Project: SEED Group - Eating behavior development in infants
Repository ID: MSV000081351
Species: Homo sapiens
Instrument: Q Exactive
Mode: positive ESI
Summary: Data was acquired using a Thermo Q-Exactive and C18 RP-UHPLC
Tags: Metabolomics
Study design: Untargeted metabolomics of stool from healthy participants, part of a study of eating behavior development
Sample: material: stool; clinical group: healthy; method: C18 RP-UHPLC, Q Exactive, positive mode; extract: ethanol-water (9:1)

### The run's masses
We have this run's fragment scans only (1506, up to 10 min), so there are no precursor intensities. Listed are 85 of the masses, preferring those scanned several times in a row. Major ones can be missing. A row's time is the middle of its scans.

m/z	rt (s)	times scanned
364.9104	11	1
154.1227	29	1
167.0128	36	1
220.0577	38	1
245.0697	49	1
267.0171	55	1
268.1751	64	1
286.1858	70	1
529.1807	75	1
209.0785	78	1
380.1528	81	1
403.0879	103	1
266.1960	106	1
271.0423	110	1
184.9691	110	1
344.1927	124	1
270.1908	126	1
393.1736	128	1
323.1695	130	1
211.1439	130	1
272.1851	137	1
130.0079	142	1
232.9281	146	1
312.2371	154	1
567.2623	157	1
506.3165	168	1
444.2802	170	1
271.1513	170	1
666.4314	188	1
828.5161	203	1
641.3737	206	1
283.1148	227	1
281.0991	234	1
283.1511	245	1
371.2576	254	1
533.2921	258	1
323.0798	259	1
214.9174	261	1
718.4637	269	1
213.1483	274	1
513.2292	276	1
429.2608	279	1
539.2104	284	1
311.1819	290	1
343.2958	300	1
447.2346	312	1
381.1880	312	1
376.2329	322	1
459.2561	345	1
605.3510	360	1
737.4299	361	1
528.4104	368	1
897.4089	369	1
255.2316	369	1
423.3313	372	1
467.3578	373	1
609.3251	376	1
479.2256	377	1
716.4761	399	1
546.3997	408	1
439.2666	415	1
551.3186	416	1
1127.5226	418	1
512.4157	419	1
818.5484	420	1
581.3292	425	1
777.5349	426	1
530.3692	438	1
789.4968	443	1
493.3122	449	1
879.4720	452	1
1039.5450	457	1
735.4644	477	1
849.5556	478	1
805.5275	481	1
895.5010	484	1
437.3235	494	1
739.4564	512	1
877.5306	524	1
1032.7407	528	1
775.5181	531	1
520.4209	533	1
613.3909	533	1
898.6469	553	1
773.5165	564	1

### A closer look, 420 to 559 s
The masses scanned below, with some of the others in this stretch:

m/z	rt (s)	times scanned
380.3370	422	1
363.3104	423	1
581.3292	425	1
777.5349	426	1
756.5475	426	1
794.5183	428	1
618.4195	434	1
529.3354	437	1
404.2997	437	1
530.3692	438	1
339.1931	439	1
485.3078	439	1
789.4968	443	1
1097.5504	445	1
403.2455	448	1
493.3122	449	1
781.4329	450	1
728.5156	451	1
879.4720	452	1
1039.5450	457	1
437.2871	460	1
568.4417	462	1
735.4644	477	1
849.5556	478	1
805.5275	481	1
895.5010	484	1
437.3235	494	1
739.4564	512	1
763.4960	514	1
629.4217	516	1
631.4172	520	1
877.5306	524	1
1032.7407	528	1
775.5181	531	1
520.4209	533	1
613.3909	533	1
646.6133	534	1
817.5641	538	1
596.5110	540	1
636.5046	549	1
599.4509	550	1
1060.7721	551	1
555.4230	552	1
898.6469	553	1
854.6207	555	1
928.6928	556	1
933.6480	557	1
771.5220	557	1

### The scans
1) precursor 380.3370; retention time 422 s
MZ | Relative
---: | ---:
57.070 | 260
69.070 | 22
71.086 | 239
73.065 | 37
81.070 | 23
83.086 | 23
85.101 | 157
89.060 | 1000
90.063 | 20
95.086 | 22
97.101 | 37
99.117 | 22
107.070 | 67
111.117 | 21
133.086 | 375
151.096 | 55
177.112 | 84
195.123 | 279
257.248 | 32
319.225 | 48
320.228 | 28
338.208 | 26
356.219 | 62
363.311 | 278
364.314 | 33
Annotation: Likely 3,6,9,12-Tetraoxatetracosan-1-ol, CCCCCCCCCCCCOCCOCCOCCOCCO or a close isomer (C20H42O5, [M+NH4]+).
Peak formulas, by exact mass: 57.070: C4H9+; 71.086: C5H11+; 85.101: C6H13+; 107.070: C4H11O3+; 151.096: C6H15O4+; 195.123: C8H19O5+; 363.311: C20H43O5+ loss of NH3

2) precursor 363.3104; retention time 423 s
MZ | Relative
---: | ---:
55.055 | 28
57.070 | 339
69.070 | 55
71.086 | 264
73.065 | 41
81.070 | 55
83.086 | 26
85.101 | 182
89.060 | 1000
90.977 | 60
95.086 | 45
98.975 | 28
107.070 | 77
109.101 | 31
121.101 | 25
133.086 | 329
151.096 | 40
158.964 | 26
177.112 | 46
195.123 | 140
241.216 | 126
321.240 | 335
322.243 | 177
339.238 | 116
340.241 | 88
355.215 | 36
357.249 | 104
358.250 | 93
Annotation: Comes out with scan 1, and the two masses fit one molecule, C20H42O5, as [M+NH4]+ there and [M+H]+ here. So this ion is probably C20H43O5+.
Peak formulas, by exact mass: 57.070: C4H9+; 69.070: C5H9+; 71.086: C5H11+; 73.065: C4H9O+; 81.070: C6H9+; 85.101: C6H13+; 95.086: C7H11+; 107.070: C4H11O3+; 151.096: C6H15O4+; 195.123: C8H19O5+

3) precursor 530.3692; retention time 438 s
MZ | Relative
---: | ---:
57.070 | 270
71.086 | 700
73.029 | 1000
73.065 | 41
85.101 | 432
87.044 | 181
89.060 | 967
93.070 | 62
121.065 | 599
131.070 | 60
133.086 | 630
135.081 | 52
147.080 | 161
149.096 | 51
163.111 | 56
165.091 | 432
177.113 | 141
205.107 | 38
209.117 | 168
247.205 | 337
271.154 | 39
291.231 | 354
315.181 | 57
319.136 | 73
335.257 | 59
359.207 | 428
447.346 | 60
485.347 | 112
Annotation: [M+NH4]+ of C28H48O8; a weak lead is CCCCCCCCc1ccc(OCCOCCOCCOCCOCCOCCOCC=O)cc1 or something close to it.
Peak formulas, by exact mass: 57.070: C4H9+; 71.086: C5H11+; 73.029: C3H5O2+; 73.065: C4H9O+; 85.101: C6H13+; 87.044: C4H7O2+; 93.070: C7H9+; 121.065: C8H9O+; 131.070: C6H11O3+; 135.081: C9H11O+; 147.080: C10H11O+; 149.096: C10H13O+; 163.111: C11H15O+; 165.091: C10H13O2+; 209.117: C12H17O3+; 247.205: C17H27O+; 291.231: C19H31O2+; 315.181: C16H27O6+; 335.257: C21H35O3+; 359.207: C18H31O7+; 485.347: C27H49O7+ loss of CH3NO

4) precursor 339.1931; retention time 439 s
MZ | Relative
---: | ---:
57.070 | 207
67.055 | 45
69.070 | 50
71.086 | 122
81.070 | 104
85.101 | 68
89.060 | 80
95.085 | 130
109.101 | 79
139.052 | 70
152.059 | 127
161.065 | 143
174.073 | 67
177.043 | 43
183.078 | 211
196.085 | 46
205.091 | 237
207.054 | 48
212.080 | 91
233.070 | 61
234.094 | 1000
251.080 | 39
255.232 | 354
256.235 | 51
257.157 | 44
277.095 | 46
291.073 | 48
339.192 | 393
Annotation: Ion formula probably C20H28NaO3+. This spectrum alone may not be enough to confirm it. Much of the strong signal is not assigned to this ion.

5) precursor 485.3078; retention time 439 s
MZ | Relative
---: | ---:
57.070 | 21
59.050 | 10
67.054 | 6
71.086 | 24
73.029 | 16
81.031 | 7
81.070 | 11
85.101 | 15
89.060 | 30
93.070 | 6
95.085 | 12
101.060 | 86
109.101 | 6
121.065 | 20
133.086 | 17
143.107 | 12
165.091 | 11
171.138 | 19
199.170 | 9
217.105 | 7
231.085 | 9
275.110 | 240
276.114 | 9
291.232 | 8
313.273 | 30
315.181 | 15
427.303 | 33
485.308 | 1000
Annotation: Likely formula C24H46O8 ([M+Na]+, ion C24H46NaO8+).
Peak formulas, by exact mass: 57.070: C4H9+; 59.050: C3H7O+; 71.086: C5H11+; 73.029: C3H5O2+; 81.070: C6H9+; 85.101: C6H13+; 89.060: C4H9O2+; 95.085: C7H11+; 101.060: C5H9O2+; 121.065: C8H9O+; 143.107: C8H15O2+; 165.091: C10H13O2+; 171.138: C10H19O2+; 275.110: C10H20NaO7+; 313.273: C19H37O3+; 315.181: C16H27O6+; 427.303: C22H44NaO6+ loss of C2H2O2; 485.308: C24H46NaO8+ (precursor)
Chance of each structure for C24H46O8 [M+Na]+: CCCCCCCCCCCCCC(=O)OCCOCCOCCOCCOCC(=O)O (in silico): 11%; other: 89%

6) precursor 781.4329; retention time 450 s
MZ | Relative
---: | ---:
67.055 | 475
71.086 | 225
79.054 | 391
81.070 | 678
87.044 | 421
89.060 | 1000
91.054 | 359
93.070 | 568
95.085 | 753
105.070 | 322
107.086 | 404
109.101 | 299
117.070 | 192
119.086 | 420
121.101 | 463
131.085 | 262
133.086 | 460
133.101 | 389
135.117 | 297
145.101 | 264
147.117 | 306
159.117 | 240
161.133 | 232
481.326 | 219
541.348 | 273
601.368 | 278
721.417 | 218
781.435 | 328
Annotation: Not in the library, but it fragments like 3-Ara-28-Glc-Bayogenin (CC1(C)CCC2(C(=O)OC3OC(CO)C(O)C(O)C3O)CCC3(C)C(=CCC4C5(C)CC(O)C(OC6OCC(O)C(O)C6O)C(C)(CO)C5CCC43C)C2C1) offset by -2.0157 = -H2. Ion C41H65O14+, neutral C41H64O14. The scaffold is a hypothesis.
Peak formulas, by exact mass: 67.055: C5H7+; 79.054: C6H7+; 81.070: C6H9+; 91.054: C7H7+; 93.070: C7H9+; 95.085: C7H11+; 105.070: C8H9+; 107.086: C8H11+; 109.101: C8H13+; 117.070: C9H9+; 119.086: C9H11+; 121.101: C9H13+; 131.085: C10H11+; 135.117: C10H15+; 145.101: C11H13+; 147.117: C11H15+; 159.117: C12H15+; 161.133: C12H17+; 781.435: C41H65O14+ (precursor)

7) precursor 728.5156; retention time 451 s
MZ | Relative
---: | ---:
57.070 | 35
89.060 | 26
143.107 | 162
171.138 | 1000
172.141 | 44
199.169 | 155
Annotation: Likely formula C36H70O13 ([M+NH4]+, ion C36H74NO13+).
Peak formulas, by exact mass: 143.107: C8H15O2+; 171.138: C10H19O2+; 199.169: C12H23O2+
Chance of each structure for C36H70O13 [M+NH4]+: CCCCCCCC(=O)OCCOCCOCCOCCOCCOCCOCCOCCOCCOCCOC(=O)CCCCCCC: 45%; CCCCCCCC(=O)OCCOCCOCCOCCOCCOCCOCCOCCOCCOCCOC(=O)C(CC)CCCC: 15%; CCCCC(CC)C(=O)OCCOCCOCCOCCOCCOCCOCCOCCOCCOCCOC(=O)C(CC)CCCC: 4%; other: 36%

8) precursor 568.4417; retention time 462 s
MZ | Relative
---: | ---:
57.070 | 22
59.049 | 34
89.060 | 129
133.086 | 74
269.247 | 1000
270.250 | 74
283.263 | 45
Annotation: Likely formula C29H58O9 ([M+NH4]+, ion C29H62NO9+).
Peak formulas, by exact mass: 89.060: C4H9O2+; 269.247: C17H33O2+; 283.263: C18H35O2+
Chance of each structure for C29H58O9 [M+NH4]+: CCCCCCCCCCCCCCC(=O)OCCOCCOCCOCCOCCOCCOCCO (in silico): 16%; other: 84%

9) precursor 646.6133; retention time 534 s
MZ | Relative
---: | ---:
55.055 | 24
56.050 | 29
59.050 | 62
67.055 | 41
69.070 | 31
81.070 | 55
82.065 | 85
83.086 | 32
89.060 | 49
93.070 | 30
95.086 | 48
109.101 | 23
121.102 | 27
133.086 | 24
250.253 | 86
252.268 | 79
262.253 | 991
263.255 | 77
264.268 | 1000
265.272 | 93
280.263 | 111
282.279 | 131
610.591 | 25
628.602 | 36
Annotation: Fragments are those of a ceramide. Mass fits Cer 42:3;O2, C42H79NO3, as [M+H]+. Sum composition; the individual chains are not resolved.
Peak formulas, by exact mass: 59.050: C3H7O+; 67.055: C5H7+; 81.070: C6H9+; 82.065: C5H8N+; 95.086: C7H11+; 250.253: C17H32N+; 252.268: C17H34N+; 262.253: C18H32N+; 264.268: C18H34N+; 280.263: C18H34NO+; 282.279: C18H36NO+

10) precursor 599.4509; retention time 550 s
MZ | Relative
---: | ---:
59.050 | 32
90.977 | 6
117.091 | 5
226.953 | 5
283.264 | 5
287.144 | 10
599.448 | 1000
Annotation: Ion formula probably C32H64NaO8+. This scan alone may not settle the call.
Peak formulas, by exact mass: 59.050: C3H7O+; 117.091: C6H13O2+; 283.264: C18H35O2+; 599.448: C32H64NaO8+ (precursor)

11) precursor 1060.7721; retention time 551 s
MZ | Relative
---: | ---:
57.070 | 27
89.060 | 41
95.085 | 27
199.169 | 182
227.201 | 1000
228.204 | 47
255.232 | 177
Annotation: Likely formula C54H106O18 ([M+NH4]+, ion C54H110NO18+).
Peak formulas, by exact mass: 89.060: C4H9O2+; 199.169: C12H23O2+; 227.201: C14H27O2+; 255.232: C16H31O2+
Chance of each structure for C54H106O18 [M+NH4]+: CCCCCCCCCCCC(=O)OCCOCCOCCOCCOCCOCCOCCOCCOCCOCCOCCOCCOCCOCCOCCOC(=O)CCCCCCCCCCC (in silico): 12%; CCCCCCCCCCCCCC(=O)OCCOCCOCCOCCOCCOCCOCCOCCOCCOCCOCCOCCOCCOCCOCCOC(=O)CCCCCCCCC (in silico): 5%; other: 83%

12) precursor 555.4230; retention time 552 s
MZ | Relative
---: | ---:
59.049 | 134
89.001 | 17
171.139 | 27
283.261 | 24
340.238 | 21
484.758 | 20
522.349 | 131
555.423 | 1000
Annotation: Ion formula probably C30H60NaO7+. This ion alone may not settle the call.

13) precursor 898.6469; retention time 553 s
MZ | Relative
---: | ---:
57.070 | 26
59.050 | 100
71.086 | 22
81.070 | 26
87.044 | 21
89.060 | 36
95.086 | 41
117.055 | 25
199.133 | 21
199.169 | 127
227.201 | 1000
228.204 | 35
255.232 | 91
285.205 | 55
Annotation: Ion formula probably C46H92NO15+.
Peak formulas, by exact mass: 59.050: C3H7O+; 95.086: C7H11+; 199.169: C12H23O2+; 227.201: C14H27O2+; 255.232: C16H31O2+; 285.205: C16H29O4+

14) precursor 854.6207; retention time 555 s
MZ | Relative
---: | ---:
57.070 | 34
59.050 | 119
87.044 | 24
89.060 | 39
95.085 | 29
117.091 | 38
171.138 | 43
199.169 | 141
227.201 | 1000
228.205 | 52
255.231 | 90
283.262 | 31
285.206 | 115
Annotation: Ion formula probably C44H88NO14+.
Peak formulas, by exact mass: 59.050: C3H7O+; 171.138: C10H19O2+; 199.169: C12H23O2+; 227.201: C14H27O2+; 255.231: C16H31O2+; 285.206: C16H29O4+

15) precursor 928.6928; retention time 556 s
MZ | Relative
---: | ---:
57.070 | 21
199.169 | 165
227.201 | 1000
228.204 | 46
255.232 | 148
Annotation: [M+NH4]+ of C48H94O15; a weak lead is CCCCCCCCCCCC(=O)OCCOCCOCCOCCOCCOCCOCCOCCOCCOCCOCCOCCOC(=O)CCCCCCCCCCC or something close to it.
Peak formulas, by exact mass: 199.169: C12H23O2+; 227.201: C14H27O2+; 255.232: C16H31O2+

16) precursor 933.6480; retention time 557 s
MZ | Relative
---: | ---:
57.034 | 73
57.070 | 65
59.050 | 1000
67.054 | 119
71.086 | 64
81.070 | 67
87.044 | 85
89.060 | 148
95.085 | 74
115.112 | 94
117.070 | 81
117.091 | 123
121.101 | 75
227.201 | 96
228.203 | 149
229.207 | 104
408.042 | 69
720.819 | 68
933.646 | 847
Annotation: Elutes with scan 15, and together they fit one molecule, C48H94O15, as [M+NH4]+ there and [M+Na]+ here. [M+Na]+ of C48H94O15; a weak lead is CCCCCCCCCCCC(=O)OCCOCCOCCOCCOCCOCCOCCOCCOCCOCCOCCOCCOC(=O)CCCCCCCCCCC or something close to it. This scan alone may not settle the call.
Peak formulas, by exact mass: 57.034: C3H5O+; 57.070: C4H9+; 59.050: C3H7O+; 67.054: C5H7+; 71.086: C5H11+; 81.070: C6H9+; 87.044: C4H7O2+; 89.060: C4H9O2+; 95.085: C7H11+; 115.112: C7H15O+; 117.070: C9H9+; 117.091: C6H13O2+; 121.101: C9H13+; 227.201: C14H27O2+; 933.646: C48H94NaO15+ (precursor)

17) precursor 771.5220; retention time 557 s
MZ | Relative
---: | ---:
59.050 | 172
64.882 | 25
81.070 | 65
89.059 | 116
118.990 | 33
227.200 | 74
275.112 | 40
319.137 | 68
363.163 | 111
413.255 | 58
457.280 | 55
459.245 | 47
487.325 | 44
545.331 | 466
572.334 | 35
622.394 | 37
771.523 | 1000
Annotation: Ion formula probably C40H76NaO12+.
Peak formulas, by exact mass: 59.050: C3H7O+; 81.070: C6H9+; 89.059: C4H9O2+; 227.200: C14H27O2+; 275.112: C12H19O7+; 413.255: C22H37O7+; 457.280: C24H41O8+; 459.245: C19H39O12+; 771.523: C40H76NaO12+ (precursor)

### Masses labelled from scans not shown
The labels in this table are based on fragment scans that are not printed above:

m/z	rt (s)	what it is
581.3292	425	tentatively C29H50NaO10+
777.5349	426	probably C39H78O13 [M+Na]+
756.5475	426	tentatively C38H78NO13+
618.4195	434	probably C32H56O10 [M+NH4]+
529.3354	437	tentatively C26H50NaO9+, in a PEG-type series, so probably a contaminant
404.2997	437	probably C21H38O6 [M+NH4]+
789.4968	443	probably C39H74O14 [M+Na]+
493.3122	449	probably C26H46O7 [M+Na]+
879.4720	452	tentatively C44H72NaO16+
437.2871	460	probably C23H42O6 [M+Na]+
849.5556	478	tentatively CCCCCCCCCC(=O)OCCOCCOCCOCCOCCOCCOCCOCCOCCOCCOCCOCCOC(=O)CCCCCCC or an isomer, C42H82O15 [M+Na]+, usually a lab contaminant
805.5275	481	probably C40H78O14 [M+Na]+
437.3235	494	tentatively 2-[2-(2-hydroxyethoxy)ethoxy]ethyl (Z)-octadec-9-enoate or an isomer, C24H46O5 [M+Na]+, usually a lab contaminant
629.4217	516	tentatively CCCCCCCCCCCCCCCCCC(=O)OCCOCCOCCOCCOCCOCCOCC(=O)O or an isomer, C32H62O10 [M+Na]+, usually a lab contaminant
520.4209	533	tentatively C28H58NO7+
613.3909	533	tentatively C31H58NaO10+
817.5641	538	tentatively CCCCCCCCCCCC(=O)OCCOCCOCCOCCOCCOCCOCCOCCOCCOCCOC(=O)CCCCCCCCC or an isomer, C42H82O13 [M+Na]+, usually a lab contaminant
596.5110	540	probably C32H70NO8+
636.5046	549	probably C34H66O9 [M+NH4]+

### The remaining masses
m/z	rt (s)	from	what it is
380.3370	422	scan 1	likely 3,6,9,12-Tetraoxatetracosan-1-ol or an isomer, C20H42O5 [M+NH4]+, usually a lab contaminant
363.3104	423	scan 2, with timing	probably [M+H]+ of the molecule that gives 380.3370 (likely 3,6,9,12-Tetraoxatetracosan-1-ol or an isomer), usually a lab contaminant
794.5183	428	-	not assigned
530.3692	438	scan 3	tentatively CCCCCCCCc1ccc(OCCOCCOCCOCCOCCOCCOCC=O)cc1 or an isomer, C28H48O8 [M+NH4]+, usually a lab contaminant
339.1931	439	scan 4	tentatively C20H28NaO3+ (the spectrum may be mixed)
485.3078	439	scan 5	probably C24H46O8 [M+Na]+, in a PEG-type series, so probably a contaminant
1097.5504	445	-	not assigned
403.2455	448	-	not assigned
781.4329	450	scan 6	C41H65O14+
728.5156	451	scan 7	probably C36H70O13 [M+NH4]+
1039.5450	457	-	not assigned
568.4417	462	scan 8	probably C29H58O9 [M+NH4]+
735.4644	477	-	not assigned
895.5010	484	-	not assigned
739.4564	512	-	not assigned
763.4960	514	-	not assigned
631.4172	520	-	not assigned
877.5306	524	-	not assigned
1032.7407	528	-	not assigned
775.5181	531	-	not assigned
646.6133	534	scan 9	Cer 42:3;O2, C42H79NO3 [M+H]+
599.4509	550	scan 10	tentatively C32H64NaO8+
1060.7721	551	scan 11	probably C54H106O18 [M+NH4]+
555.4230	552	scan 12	tentatively C30H60NaO7+
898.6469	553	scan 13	tentatively C46H92NO15+
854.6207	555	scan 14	tentatively C44H88NO14+
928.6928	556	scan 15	tentatively CCCCCCCCCCCC(=O)OCCOCCOCCOCCOCCOCCOCCOCCOCCOCCOCCOCCOC(=O)CCCCCCCCCCC or an isomer, C48H94O15 [M+NH4]+, usually a lab contaminant
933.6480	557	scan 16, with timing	probably [M+Na]+ of the molecule that gives 928.6928 (C48H94O15), usually a lab contaminant
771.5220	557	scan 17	tentatively C40H76NaO12+

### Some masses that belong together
- At 422 s, 2 masses probably come from one molecule, likely 3,6,9,12-Tetraoxatetracosan-1-ol or an isomer (C20H42O5), usually a lab contaminant: 380.3370 [M+NH4]+ and 363.3104 [M+H]+.
- At 556 s, 2 masses probably come from one molecule, tentatively CCCCCCCCCCCC(=O)OCCOCCOCCOCCOCCOCCOCCOCCOCCOCCOCCOCCOC(=O)CCCCCCCCCCC or an isomer (C48H94O15), usually a lab contaminant: 928.6928 [M+NH4]+ and 933.6480 [M+Na]+.